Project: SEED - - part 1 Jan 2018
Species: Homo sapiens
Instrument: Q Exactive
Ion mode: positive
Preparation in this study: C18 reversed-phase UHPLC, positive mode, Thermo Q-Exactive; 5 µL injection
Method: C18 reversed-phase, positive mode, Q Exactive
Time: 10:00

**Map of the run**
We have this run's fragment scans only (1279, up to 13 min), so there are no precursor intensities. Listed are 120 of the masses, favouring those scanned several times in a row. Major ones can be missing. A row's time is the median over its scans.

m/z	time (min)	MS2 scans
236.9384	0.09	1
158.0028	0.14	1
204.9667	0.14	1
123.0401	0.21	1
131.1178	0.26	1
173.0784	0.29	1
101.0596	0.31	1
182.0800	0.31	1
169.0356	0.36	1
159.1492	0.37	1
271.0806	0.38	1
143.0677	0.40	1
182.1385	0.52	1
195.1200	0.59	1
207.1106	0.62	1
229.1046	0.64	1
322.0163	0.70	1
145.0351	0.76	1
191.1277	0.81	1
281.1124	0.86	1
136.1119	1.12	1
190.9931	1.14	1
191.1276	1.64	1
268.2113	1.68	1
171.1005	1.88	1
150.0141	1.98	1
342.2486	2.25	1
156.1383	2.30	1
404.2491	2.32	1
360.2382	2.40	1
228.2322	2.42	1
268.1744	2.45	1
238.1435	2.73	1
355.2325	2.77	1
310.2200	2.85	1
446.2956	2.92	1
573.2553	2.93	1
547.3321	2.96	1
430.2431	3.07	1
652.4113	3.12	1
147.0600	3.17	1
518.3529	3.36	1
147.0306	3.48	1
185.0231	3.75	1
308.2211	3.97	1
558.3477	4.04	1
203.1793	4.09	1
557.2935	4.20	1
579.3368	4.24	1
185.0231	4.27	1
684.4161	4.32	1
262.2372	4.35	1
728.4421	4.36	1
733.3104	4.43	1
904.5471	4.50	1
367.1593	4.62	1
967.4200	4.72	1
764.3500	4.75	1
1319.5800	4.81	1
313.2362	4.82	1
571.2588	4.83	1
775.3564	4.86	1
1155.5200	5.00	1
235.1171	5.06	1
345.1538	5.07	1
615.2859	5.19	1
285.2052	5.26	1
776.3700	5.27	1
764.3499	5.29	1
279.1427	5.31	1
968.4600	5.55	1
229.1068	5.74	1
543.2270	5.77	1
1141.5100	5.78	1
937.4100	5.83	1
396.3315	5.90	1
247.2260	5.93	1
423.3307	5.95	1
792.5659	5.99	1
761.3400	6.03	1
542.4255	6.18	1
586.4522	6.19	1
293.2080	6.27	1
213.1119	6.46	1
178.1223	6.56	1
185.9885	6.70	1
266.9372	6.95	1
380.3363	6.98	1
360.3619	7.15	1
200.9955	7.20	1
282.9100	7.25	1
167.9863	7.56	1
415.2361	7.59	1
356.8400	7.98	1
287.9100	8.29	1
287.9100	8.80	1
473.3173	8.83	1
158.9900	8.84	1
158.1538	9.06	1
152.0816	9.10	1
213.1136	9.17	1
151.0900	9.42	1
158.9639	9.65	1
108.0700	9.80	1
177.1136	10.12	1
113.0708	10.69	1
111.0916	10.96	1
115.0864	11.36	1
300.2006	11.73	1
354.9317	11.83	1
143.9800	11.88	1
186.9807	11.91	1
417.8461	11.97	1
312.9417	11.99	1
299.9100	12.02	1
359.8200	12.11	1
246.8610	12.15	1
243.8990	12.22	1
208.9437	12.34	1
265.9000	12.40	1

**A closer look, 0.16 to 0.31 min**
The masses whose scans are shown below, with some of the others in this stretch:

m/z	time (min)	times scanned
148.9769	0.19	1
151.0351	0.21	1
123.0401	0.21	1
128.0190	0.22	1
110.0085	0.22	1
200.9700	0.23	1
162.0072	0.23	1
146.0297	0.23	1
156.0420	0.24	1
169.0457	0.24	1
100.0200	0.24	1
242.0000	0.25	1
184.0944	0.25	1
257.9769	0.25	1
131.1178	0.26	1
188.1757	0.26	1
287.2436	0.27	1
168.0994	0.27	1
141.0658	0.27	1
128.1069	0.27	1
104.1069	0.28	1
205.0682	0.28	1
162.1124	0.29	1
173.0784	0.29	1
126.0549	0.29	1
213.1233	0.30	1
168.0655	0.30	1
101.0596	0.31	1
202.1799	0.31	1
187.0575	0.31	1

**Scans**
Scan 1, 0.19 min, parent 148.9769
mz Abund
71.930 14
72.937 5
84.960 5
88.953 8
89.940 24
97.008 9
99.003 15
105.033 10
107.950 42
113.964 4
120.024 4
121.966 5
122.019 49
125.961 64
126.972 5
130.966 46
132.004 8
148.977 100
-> Likely iron adduct ion: FeC2H7NO3+. Estimated probability 0.97.

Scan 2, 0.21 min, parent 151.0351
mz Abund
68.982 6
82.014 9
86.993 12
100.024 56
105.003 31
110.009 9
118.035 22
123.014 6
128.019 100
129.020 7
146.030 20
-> Likely magnesium adduct ion: MgC5H7N2O2+. Estimated probability 0.79.

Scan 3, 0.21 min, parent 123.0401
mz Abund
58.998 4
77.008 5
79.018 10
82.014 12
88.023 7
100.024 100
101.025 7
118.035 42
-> Likely magnesium adduct ion: MgC4H7N2O+. Estimated probability 0.92.

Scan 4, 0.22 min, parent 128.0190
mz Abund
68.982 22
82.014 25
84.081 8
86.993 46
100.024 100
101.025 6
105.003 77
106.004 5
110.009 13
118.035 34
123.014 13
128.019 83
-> Likely magnesium adduct ion: MgC3H6NO3+. Estimated probability 0.73.

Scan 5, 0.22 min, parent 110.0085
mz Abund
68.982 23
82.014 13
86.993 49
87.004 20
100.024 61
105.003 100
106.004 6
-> Likely magnesium adduct ion: MgC3H4NO2+. Estimated probability 0.96.

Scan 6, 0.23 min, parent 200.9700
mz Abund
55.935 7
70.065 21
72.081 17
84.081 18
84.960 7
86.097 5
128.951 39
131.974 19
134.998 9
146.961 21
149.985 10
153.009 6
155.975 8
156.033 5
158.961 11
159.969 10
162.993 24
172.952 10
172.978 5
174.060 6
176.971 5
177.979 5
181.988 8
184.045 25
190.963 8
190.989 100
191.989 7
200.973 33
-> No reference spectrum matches. Formula: undetermined.

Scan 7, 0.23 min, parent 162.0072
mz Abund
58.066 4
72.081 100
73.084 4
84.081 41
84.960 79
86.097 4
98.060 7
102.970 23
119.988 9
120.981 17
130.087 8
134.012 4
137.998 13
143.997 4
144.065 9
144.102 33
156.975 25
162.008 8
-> Likely inorganic or metal-containing ion. A better scan would help confirm this. Estimated probability 0.78.

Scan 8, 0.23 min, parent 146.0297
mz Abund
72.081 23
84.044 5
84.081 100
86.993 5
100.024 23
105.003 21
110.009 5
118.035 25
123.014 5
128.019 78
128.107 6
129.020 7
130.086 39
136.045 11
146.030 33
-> Likely magnesium adduct ion: MgC3H8NO4+. Estimated probability 0.67.

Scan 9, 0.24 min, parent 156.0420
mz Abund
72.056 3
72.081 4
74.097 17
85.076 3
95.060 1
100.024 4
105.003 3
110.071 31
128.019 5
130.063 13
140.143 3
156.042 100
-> Tentative composition C3H11NO4P+. The call may need more than this one scan.

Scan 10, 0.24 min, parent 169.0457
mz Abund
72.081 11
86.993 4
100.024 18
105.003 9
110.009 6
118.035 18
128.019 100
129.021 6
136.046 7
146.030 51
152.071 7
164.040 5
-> Likely magnesium adduct ion: MgC5H9N2O3+. Estimated probability 0.93.

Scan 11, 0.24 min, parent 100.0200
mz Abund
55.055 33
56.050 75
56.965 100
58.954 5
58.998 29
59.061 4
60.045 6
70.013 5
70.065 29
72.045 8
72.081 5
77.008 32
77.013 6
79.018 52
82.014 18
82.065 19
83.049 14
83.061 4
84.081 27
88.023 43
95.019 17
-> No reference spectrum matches. Formula: undetermined.

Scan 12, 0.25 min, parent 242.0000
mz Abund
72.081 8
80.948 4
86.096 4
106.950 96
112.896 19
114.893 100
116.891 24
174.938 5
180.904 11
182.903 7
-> Likely inorganic or metal-containing ion. Estimated probability 0.80.

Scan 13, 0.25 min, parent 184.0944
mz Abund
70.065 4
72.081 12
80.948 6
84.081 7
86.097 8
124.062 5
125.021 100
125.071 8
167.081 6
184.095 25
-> Tentatively Carnitine, C[N+](C)(C)CC(O)CC(=O)O (C7H15NO3, [M+Na]+). A better scan would help confirm this. Estimated probability 0.62.
Chance of each structure: Carnitine, C[N+](C)(C)CC(O)CC(=O)O as [M+Na]+ 0.62; C[N+](C)(C)C(CO)CC(=O)[O-] as [M+Na]+ (in silico) 0.03; other 0.35

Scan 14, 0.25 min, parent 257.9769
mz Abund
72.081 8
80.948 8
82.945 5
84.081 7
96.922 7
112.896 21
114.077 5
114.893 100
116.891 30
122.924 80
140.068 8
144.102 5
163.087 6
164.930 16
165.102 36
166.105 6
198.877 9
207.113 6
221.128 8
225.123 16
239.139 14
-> Likely inorganic or metal-containing ion. Estimated probability 0.80.

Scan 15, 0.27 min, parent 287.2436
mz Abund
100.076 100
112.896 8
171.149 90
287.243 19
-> Assigned ions: 171.149 C9H19N2O+, 100.076 C5H10NO+. [M+H]+ of C14H30N4O2, probably N1,N12-Diacetylspermine, CC(=O)NCCCNCCCCNCCCNC(C)=O. Estimated probability 0.73. Class: Carboximidic acids and derivatives.
Chance of each structure for C14H30N4O2 [M+H]+: N1,N12-Diacetylspermine, CC(=O)NCCCNCCCCNCCCNC(C)=O 0.73; other 0.27

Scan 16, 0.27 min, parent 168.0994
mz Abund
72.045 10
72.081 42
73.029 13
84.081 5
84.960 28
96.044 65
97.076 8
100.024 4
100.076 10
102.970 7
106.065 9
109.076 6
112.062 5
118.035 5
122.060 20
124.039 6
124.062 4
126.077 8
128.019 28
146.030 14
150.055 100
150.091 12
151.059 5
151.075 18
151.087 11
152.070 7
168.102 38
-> Ion formula C7H15NNaO2+; adduct and structure open. This ion alone may not settle the call.

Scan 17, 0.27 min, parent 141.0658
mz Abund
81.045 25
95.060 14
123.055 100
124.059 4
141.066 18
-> Tentatively imidazole propionate, O=C(O)CCc1c[nH]cn1 (C6H8N2O2, [M+H]+). Estimated probability 0.53. Class: Azoles.
Chance of each structure for C6H8N2O2 [M+H]+: imidazole propionate, O=C(O)CCc1c[nH]cn1 0.53; 2-(1,2-dihydropyrazin-2-yl)acetic acid, O=C(O)CC1C=NC=CN1 0.05; other 0.42

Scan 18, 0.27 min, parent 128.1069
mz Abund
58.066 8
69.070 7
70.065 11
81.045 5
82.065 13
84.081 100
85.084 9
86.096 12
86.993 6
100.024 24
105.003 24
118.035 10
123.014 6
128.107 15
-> Assigned ions: 84.081 C5H10N+, 82.065 C5H8N+. Ion formula C7H14NO+; adduct and structure open. Estimated probability 1.00.

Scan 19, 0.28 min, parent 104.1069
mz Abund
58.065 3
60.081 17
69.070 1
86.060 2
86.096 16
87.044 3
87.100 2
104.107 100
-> Ion formula C5H14NO+; adduct and structure open. Estimated probability 1.00.

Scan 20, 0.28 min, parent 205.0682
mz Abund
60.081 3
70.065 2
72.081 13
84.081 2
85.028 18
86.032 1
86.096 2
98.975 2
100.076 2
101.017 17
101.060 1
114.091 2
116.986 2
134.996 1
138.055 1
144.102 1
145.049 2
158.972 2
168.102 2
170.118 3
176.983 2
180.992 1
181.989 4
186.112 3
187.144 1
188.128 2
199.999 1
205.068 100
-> Tentative composition C6H14NaO6+. A better scan would help confirm this.

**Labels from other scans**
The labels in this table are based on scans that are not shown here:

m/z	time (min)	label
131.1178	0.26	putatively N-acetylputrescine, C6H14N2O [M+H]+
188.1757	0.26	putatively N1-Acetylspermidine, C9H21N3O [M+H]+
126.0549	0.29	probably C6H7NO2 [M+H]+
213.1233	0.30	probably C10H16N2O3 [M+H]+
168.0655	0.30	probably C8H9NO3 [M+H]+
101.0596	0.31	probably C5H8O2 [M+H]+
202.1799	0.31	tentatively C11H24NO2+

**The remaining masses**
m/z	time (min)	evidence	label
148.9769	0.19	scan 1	probably an iron adduct ion
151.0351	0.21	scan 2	probably a magnesium adduct ion
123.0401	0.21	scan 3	probably a magnesium adduct ion
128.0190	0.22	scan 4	probably a magnesium adduct ion
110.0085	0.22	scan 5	probably a magnesium adduct ion
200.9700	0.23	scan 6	unlabelled
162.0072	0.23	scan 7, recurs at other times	probably an inorganic or metal-containing ion (perhaps background, or a peak's tail)
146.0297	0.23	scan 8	probably a magnesium adduct ion
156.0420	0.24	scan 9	tentatively C3H11NO4P+
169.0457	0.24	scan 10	probably a magnesium adduct ion
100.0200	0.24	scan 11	unlabelled
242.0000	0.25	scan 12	probably an inorganic or metal-containing ion
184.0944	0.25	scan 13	tentatively Carnitine, C7H15NO3 [M+Na]+
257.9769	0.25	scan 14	probably an inorganic or metal-containing ion
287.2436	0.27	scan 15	likely N1,N12-Diacetylspermine, C14H30N4O2 [M+H]+
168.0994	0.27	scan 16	probably C7H15NNaO2+
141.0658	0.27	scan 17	tentatively imidazole propionate, C6H8N2O2 [M+H]+
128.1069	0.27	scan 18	C7H14NO+
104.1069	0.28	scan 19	C5H14NO+
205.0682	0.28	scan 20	tentatively C6H14NaO6+
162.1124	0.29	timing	probably [M+H]+ of the molecule that gives 184.0944 (tentatively Carnitine)
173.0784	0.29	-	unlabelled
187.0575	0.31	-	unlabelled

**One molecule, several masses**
- At 0.25 min, 2 masses probably come from one molecule, tentatively Carnitine (C7H15NO3): 184.0944 [M+Na]+ and 162.1124 [M+H]+.